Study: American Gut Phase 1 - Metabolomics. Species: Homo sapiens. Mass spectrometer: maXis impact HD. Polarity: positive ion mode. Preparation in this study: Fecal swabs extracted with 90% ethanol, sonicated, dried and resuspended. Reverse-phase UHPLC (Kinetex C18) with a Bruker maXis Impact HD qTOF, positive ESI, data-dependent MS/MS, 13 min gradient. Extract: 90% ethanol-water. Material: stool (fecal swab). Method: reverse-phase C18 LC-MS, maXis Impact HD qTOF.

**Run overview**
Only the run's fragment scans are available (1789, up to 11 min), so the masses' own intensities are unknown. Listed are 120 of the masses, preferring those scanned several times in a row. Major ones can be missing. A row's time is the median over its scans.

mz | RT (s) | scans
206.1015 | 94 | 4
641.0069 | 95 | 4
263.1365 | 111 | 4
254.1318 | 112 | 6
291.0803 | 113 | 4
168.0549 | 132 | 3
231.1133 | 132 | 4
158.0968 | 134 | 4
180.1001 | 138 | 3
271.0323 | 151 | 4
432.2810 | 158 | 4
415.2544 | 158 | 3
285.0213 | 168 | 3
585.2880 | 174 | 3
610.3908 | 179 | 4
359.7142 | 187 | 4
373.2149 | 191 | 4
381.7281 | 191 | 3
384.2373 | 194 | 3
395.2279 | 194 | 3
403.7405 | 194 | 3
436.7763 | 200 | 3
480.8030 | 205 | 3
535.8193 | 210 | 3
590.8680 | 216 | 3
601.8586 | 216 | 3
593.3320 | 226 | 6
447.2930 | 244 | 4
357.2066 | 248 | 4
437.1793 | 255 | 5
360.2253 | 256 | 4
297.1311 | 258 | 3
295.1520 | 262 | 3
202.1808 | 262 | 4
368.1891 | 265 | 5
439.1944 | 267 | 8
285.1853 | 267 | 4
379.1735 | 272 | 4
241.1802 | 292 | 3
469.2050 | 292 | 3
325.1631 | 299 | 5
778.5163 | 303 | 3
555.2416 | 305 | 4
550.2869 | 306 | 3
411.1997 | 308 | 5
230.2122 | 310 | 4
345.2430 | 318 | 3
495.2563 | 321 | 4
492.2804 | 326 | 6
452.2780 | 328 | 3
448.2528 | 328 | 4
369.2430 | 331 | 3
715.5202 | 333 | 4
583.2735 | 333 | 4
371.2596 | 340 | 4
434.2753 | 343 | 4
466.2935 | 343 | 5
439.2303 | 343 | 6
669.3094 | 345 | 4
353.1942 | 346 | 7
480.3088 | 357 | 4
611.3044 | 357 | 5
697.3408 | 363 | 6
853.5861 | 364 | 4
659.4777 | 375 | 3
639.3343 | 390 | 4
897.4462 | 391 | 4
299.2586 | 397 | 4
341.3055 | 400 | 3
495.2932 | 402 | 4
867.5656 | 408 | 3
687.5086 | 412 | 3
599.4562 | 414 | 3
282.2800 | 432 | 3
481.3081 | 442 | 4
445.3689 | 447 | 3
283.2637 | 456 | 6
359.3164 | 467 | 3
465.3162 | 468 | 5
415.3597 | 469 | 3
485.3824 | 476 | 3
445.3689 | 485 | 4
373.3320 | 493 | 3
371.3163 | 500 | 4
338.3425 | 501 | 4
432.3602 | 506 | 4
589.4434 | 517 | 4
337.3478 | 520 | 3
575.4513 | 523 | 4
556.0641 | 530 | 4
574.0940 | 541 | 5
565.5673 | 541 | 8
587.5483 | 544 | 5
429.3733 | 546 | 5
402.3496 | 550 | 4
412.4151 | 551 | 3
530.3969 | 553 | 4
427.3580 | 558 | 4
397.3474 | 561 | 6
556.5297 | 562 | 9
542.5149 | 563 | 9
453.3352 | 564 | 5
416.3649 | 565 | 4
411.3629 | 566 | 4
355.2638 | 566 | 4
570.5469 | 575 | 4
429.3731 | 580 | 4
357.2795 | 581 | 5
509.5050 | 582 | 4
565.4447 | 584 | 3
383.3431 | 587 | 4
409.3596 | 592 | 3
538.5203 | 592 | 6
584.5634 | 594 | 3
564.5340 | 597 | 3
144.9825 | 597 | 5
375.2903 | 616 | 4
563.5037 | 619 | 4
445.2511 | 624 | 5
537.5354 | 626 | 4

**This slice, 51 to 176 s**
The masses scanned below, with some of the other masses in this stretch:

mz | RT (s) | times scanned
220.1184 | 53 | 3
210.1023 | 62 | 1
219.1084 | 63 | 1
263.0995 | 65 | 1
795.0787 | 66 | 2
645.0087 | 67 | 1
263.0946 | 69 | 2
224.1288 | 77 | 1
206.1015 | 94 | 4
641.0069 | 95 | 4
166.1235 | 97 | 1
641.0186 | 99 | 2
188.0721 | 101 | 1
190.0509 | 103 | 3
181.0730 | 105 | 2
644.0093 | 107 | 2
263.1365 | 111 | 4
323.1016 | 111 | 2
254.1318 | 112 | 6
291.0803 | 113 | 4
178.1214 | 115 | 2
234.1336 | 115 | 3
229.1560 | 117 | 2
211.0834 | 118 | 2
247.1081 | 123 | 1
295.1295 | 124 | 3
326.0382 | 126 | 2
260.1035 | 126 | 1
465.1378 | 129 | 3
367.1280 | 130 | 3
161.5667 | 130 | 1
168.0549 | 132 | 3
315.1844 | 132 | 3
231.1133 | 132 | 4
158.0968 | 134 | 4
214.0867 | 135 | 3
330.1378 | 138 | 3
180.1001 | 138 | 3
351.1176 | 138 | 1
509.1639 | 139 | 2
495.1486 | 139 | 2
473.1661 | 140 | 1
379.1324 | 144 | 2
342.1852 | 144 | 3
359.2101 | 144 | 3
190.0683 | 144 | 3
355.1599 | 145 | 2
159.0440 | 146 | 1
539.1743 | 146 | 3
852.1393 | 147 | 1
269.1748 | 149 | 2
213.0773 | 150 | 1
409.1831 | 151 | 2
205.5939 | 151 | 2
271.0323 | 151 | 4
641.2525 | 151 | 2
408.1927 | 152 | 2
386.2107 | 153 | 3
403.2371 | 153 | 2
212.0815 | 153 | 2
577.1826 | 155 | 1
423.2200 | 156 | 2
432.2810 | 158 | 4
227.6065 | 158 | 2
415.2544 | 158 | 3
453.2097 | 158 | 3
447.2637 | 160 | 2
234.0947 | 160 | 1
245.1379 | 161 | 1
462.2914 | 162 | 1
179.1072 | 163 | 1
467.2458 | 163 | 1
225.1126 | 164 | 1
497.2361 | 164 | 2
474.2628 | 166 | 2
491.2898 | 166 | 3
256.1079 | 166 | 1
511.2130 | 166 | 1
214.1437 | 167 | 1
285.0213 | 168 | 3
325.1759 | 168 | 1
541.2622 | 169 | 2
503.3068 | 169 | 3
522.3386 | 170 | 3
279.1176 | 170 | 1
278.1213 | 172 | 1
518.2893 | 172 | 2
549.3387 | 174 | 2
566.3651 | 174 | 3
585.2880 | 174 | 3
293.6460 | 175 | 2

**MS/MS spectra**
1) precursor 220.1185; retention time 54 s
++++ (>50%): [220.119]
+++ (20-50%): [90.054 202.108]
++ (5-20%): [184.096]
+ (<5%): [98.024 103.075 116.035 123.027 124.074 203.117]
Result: Neutral losses: H2O (water) to 202.108, H4O2 (two waters) to 184.096. C9H17NO5, [M+H]+: pantothenic acid or an isomer (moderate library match). CC(C)(CO)C(O)C(=O)NCCC(=O)O. Compound class: Organooxygen compounds.

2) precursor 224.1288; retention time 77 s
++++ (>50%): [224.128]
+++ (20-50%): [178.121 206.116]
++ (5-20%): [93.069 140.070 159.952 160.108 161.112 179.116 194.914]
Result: Tentative composition C12H18NO3+. This scan alone may not settle the call.

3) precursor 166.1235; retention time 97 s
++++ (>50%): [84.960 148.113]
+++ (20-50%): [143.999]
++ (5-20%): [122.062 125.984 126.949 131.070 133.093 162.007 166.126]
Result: Precursor loses H2O to 148.113. The ion is C10H16NO+. Much of the strong signal is not assigned to this ion.

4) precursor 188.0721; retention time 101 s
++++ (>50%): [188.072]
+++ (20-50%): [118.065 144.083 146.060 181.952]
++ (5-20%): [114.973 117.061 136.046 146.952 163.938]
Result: Precursor loses CO2 to 144.083. Fragments with one fitting formula: 118.065 C8H8N+. Formula: undetermined. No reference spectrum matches.

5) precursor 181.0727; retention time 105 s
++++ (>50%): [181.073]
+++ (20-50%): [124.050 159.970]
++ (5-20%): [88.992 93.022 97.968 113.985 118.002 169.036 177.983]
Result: The ion is C7H9N4O2+. This scan alone may not settle the call.

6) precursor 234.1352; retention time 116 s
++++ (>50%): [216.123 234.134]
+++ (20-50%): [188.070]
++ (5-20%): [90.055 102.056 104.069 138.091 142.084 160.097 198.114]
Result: Precursor loses 2 H2O to 198.114. Tentative composition C10H20NO5+. This scan alone may not settle the call.
Ranked candidates for C10H19NO5 [M+H]+:
  Hopantenic acid, CC(C)(CO)C(O)C(=O)NCCCC(=O)O (0.21)
  1,3,4,5-tetrahydroxy-N-propylcyclohexane-1-carboxamide, CCCNC(=O)C1(O)CC(O)C(O)C(O)C1 (0.05)
  none of these (0.74)

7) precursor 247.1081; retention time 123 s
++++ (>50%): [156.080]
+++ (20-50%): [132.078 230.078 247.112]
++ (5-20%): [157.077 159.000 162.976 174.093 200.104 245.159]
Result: Assigned ions: 157.077 C10H9N2+, 156.080 C11H10N+. The ion is C13H15N2O3+.

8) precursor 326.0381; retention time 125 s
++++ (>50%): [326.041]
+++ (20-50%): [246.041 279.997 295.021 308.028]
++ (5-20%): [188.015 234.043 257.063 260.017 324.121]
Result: Precursor loses H2O to 308.028, C2H6O to 279.997. Candidate ion formulas, none certain: C8H13N3O9P+ 0.50. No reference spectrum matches.

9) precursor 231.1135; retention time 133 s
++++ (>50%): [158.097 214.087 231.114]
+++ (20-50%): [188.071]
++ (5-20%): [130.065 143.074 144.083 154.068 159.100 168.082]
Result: Peaks explained: 214.087 C13H12NO2+, 188.071 C11H10NO2+, 158.097 C11H12N+, 130.065 C9H8N+. [M+H]+ of Tetrahydroharman-3-carboxylic acid (C13H14N2O2); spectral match. c1cccc2[nH]c3c(c12)CC(C(=O)O)NC3C. Compound class: Alkaloids and derivatives > Harmala alkaloids.

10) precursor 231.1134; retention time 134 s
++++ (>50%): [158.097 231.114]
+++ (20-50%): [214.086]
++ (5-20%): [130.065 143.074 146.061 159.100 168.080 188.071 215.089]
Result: Losses: H3N (ammonia) to 214.086. Characteristic ions: 130.065 indolylmethyl (quinolinium). C13H14N2O2, seen as [M+H]+. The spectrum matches Tetrahydroharman-3-carboxylic acid, CC1NC(C(=O)O)Cc2c1[nH]c1ccccc21 (MSI level 2). Class: Alkaloids and derivatives > Harmala alkaloids.

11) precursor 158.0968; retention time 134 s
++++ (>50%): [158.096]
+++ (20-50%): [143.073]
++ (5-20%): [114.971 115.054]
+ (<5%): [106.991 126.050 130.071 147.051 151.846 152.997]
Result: The ion is C11H12N+. May be an in-source fragment.

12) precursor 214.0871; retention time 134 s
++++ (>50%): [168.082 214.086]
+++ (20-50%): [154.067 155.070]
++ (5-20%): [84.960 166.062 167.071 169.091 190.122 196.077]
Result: Appears at about the same time as scan 9, and the two masses fit one molecule, C13H14N2O2, as [M+H]+ there and [M+H-NH3]+ here. The ion is then C13H12NO2+.

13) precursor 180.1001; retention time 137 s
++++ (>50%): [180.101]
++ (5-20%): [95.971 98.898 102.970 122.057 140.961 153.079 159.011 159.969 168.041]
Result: Tentative composition C8H15NNaO2+. This scan alone may not settle the call.

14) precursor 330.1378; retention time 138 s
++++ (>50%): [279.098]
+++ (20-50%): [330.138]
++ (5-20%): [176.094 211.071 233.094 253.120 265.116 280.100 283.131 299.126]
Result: Reads as calcium adduct ion (CaC9H28N3O5S+).

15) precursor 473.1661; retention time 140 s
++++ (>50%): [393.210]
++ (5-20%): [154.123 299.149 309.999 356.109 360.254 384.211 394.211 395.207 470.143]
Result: Precursor loses SO3 to 393.210. Fragments with one fitting formula: 154.123 C9H16NO+. Formula: undetermined. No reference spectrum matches.

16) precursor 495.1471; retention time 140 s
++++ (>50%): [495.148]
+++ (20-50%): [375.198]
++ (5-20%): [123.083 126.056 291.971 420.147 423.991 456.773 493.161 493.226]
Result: Fragments with one fitting formula: 126.056 C6H8NO2+. Formula: undetermined. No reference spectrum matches.

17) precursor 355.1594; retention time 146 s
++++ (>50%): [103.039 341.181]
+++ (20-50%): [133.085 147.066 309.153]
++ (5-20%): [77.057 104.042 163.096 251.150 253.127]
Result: Precursor loses CH2O2 to 309.153. Fragments: 309.153 C13H25O8+, 147.066 C6H11O4+, 133.085 C6H13O3+, 103.039 C4H7O3+. Tentative composition C14H27O10+.

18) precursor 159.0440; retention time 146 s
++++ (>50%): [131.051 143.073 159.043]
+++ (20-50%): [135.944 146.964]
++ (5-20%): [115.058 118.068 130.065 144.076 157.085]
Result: The ion is C10H7O2+.

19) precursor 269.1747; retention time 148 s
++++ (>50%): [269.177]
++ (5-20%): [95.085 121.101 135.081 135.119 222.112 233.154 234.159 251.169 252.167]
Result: Precursor loses 2 H2O to 233.154. Peaks explained: 233.154 C15H21O2+, 135.081 C9H11O+, 121.101 C9H13+, 95.085 C7H11+. The ion is C15H25O4+.

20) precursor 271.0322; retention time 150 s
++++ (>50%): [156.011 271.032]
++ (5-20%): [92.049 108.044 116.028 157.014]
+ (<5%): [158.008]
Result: Assigned ions: 156.011 C6H6NO2S+, 116.028 C3H6N3S+, 108.044 C6H6NO+, 92.049 C6H6N+. Putatively sulfamethizole (C9H10N4O2S2, [M+H]+): S(=O)(=O)(Nc1nnc(C)s1)c1ccc(N)cc1 No standard was run, so an isomer is possible. Class: Benzene and substituted derivatives.

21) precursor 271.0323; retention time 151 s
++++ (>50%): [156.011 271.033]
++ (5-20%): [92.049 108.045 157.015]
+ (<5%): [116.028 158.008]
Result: Fragments: 156.011 C6H6NO2S+, 108.045 C6H6NO+. Neutral formula C9H10N4O2S2 ([M+H]+); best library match sulfamethizole, SMILES O=S(=O)(Nc1nnc(C)s1)c1ccc(N)cc1. A positional isomer or stereoisomer could give the same spectrum. Class: Benzenoids / Benzene and substituted derivatives.

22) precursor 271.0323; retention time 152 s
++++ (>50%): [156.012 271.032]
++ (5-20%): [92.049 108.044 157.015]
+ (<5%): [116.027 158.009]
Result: Assigned product ions: 156.012 C6H6NO2S+, 108.044 C6H6NO+, 92.049 C6H6N+. Neutral formula C9H10N4O2S2 ([M+H]+); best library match sulfamethizole, SMILES n1nc(NS(=O)(=O)c2ccc(N)cc2)sc1C. (Benzenoids / Benzene and substituted derivatives)

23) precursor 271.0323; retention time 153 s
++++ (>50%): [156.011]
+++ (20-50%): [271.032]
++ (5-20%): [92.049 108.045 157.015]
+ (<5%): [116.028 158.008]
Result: Fragments: 156.011 C6H6NO2S+, 116.028 C3H6N3S+, 108.045 C6H6NO+, 92.049 C6H6N+. [M+H]+ of sulfamethizole (C9H10N4O2S2); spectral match. Cc1nnc(NS(=O)(=O)c2ccc(N)cc2)s1. Class: Benzenoids / Benzene and substituted derivatives.

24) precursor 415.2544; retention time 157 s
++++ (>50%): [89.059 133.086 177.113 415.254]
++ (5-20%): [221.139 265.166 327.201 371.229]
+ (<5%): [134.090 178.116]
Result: Fragment formulas: 371.229 C16H35O9+, 327.201 C14H31O8+, 221.139 C10H21O5+, 177.113 C8H17O4+, 133.086 C6H13O3+, 89.059 C4H9O2+. [M+H]+, C18H38O10, OCCOCCOCCOCCOCCOCCOCCOCCOCCO, Nonaethylene glycol [level 2]. Compound class: Organic oxygen compounds > Organooxygen compounds.

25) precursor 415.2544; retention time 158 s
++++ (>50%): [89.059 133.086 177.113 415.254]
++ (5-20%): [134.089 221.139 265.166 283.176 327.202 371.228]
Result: Assigned product ions: 133.086 C6H13O3+, 89.059 C4H9O2+. C18H38O10, seen as [M+H]+. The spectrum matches Nonaethylene glycol, O(CCOCCOCCO)CCOCCOCCOCCOCCOCCO (MSI level 2). Class: Organic oxygen compounds > Organooxygen compounds.

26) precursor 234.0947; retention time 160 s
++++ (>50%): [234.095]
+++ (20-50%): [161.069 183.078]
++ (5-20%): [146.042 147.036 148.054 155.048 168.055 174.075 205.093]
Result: Precursor loses C2H4O2 to 174.075. Formula: undetermined. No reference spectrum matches.

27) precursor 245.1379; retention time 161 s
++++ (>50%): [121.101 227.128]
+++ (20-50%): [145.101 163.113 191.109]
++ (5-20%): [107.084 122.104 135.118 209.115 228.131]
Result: Precursor loses H2O to 227.128. Tentative composition C12H21O5+. This scan alone may not settle the call.

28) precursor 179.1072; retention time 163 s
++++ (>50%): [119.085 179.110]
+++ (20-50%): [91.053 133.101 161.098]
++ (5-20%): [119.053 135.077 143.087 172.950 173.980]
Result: Precursor loses 2 H2O to 143.087, CH2O2 to 133.101. Fragments with one fitting formula: 133.101 C10H13+. Formula: undetermined. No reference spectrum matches.

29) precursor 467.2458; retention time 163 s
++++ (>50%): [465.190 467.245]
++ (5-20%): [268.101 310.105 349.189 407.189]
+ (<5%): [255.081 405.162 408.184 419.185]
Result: Tentative composition C19H40NaO11+. Another ion of the same compound would help confirm this.

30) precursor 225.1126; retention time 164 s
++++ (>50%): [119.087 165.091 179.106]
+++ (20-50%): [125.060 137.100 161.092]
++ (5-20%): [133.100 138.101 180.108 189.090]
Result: Precursor loses CH2O2 to 179.106, C2H4O2 to 165.091. The ion is C12H17O4+. This scan alone may not settle the call.

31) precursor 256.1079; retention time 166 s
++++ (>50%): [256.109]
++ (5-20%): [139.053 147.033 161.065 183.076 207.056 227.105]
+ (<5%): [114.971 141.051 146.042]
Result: Formula: undetermined. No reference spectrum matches.

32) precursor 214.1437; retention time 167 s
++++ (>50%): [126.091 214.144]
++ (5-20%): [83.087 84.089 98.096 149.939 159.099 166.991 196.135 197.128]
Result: Likely formula C11H19NO3 ([M+H]+, ion C11H20NO3+). This scan alone may not settle the call.

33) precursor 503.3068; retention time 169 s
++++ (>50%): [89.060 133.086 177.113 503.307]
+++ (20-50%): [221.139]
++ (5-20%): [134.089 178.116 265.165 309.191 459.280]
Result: Peaks explained: 221.139 C10H21O5+, 177.113 C8H17O4+, 133.086 C6H13O3+, 89.060 C4H9O2+. [M+H]+ of undecaethylene glycol (C22H46O12); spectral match. C(COCCO)OCCOCCOCCOCCOCCOCCOCCOCCOCCO. Belongs to Organic oxygen compounds > Organooxygen compounds.

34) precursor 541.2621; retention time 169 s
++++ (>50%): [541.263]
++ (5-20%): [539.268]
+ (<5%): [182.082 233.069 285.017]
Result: Elutes with scan 33, and together they fit one molecule, C22H46O12, as [M+H]+ there and [M+K]+ here. So this ion is probably C22H46KO12+.

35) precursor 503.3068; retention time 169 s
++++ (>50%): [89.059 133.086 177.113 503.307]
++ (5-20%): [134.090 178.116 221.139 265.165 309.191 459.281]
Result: Assigned product ions: 177.113 C8H17O4+, 133.086 C6H13O3+, 89.059 C4H9O2+. Putatively undecaethylene glycol (C22H46O12, [M+H]+): C(COCCOCCOCCOCCOCCOCCOCCOCCO)OCCOCCO Stereochemistry is not determined. Belongs to Organic oxygen compounds / Organooxygen compounds.

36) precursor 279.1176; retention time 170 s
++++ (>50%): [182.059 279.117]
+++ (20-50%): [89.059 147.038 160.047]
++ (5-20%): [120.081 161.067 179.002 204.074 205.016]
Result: Fragments with one fitting formula: 120.081 C8H10N+, 89.059 C4H9O2+. Commonly read as 120.081 (phenylalanine immonium), 89.059 (polyethylene glycol unit), though other structures fit. Formula: undetermined. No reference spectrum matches.

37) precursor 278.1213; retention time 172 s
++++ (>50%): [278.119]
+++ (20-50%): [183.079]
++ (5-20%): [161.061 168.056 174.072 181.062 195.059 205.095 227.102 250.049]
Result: Formula: undetermined. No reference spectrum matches.

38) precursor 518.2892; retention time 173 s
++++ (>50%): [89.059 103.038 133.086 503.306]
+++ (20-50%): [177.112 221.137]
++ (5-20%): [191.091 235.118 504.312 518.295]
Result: Fragments with one fitting formula: 103.038 C4H7O3+, 89.059 C4H9O2+. Commonly read as 89.059 (polyethylene glycol unit), though other structures fit. Formula: undetermined. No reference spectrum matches.

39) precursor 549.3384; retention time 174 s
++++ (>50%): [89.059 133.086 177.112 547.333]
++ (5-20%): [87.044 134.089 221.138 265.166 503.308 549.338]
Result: Fragments with one fitting formula: 89.059 C4H9O2+, 87.044 C4H7O2+. Commonly read as 89.059 (polyethylene glycol unit), though other structures fit. Formula: undetermined. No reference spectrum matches.

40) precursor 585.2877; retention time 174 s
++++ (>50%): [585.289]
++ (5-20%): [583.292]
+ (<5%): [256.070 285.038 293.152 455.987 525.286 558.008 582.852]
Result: Tentative composition C24H50KO13+. This scan alone may not settle the call.

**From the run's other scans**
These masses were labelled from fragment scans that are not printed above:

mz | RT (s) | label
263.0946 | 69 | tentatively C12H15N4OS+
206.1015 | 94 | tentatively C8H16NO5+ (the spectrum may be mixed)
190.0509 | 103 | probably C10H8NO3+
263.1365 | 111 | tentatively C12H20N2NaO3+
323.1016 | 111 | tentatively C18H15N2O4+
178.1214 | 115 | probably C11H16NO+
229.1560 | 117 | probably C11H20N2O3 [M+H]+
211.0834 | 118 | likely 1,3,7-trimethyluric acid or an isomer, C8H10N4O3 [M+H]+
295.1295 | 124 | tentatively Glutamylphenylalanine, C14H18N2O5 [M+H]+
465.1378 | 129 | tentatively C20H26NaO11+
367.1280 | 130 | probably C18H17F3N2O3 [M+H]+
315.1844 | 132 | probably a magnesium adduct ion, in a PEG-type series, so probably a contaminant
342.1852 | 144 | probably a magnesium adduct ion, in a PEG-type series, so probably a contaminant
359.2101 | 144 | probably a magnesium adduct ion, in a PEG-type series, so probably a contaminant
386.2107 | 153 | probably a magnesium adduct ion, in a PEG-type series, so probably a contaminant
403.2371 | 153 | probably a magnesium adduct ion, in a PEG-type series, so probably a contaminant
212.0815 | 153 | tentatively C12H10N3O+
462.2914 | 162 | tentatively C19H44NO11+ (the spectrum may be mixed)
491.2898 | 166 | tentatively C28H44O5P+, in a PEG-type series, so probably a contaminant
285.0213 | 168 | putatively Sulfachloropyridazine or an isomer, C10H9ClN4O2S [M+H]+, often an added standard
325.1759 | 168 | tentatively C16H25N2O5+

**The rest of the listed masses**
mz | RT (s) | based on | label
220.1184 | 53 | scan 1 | tentatively pantothenic acid or an isomer, C9H17NO5 [M+H]+
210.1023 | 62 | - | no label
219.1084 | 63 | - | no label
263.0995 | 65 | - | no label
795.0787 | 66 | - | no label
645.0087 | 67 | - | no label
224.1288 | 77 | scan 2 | tentatively C12H18NO3+
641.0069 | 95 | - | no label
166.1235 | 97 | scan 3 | probably C10H16NO+ (the spectrum may be mixed)
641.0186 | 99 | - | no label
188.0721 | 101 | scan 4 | no label
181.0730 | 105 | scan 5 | probably C7H9N4O2+
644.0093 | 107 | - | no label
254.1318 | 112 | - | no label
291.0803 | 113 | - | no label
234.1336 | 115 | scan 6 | tentatively C10H20NO5+
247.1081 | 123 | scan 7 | probably C13H15N2O3+
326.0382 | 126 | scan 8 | no label
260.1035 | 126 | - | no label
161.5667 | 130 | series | likely a PEG-type polymer or detergent, one of a series 44.026 Da apart in neutral mass
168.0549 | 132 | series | likely a PEG-type polymer or detergent, one of a series 44.026 Da apart in neutral mass
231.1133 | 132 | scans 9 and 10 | putatively Tetrahydroharman-3-carboxylic acid, C13H14N2O2 [M+H]+
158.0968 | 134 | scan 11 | C11H12N+
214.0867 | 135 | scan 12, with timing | probably [M+H-NH3]+ of the molecule that gives 231.1133 (putatively Tetrahydroharman-3-carboxylic acid)
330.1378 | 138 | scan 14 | probably a calcium adduct ion
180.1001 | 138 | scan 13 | tentatively C8H15NNaO2+
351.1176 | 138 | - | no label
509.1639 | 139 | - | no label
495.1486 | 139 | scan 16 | no label
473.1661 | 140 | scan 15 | no label
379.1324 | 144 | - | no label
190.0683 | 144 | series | likely a PEG-type polymer or detergent, one of a series 44.026 Da apart in neutral mass
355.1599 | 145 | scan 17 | tentatively C14H27O10+
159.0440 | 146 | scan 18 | probably C10H7O2+
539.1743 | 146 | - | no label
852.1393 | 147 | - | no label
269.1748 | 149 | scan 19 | probably C15H25O4+
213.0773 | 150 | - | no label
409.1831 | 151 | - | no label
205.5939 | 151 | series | likely a PEG-type polymer or detergent, one of a series 44.026 Da apart in neutral mass
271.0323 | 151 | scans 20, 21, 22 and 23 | putatively sulfamethizole, C9H10N4O2S2 [M+H]+, often an added standard
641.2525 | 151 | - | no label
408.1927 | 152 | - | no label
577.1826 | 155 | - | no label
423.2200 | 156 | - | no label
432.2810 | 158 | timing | probably [M+NH4]+ of the molecule that gives 415.2544 (putatively Nonaethylene glycol), usually a lab contaminant
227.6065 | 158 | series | likely a PEG-type polymer or detergent, one of a series 44.026 Da apart in neutral mass
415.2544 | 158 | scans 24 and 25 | putatively Nonaethylene glycol, C18H38O10 [M+H]+, usually a lab contaminant
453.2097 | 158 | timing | probably [M+K]+ of the molecule that gives 415.2544 (putatively Nonaethylene glycol), usually a lab contaminant
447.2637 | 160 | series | likely a PEG-type polymer or detergent, one of a series 44.026 Da apart in neutral mass
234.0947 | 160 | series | likely a PEG-type polymer or detergent, one of a series 44.026 Da apart in neutral mass
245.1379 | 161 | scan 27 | tentatively C12H21O5+
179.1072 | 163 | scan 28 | no label
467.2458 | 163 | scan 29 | tentatively C19H40NaO11+
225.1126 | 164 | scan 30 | probably C12H17O4+
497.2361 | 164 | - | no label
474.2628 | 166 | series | likely a PEG-type polymer or detergent, one of a series 44.026 Da apart in neutral mass
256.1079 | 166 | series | likely a PEG-type polymer or detergent, one of a series 44.026 Da apart in neutral mass
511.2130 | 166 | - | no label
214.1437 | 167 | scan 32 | probably C11H19NO3 [M+H]+
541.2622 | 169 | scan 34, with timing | probably [M+K]+ of the molecule that gives 503.3068 (putatively undecaethylene glycol), usually a lab contaminant
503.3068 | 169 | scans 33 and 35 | putatively undecaethylene glycol, C22H46O12 [M+H]+, usually a lab contaminant
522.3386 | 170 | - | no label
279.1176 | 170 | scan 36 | no label
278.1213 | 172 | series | likely a PEG-type polymer or detergent, one of a series 44.026 Da apart in neutral mass
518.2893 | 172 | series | likely a PEG-type polymer or detergent, one of a series 44.026 Da apart in neutral mass
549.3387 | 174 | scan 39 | no label
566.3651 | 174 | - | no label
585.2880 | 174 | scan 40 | tentatively C24H50KO13+
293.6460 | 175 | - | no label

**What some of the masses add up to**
- At 132 s, 2 masses probably come from one molecule, putatively Tetrahydroharman-3-carboxylic acid (C13H14N2O2): 231.1133 [M+H]+ and 214.0867 [M+H-NH3]+.
- At 158 s, 3 masses probably come from one molecule, putatively Nonaethylene glycol (C18H38O10), usually a lab contaminant: 415.2544 [M+H]+, 432.2810 [M+NH4]+ and 453.2097 [M+K]+.
- At 169 s, 2 masses probably come from one molecule, putatively undecaethylene glycol (C22H46O12), usually a lab contaminant: 503.3068 [M+H]+ and 541.2622 [M+K]+.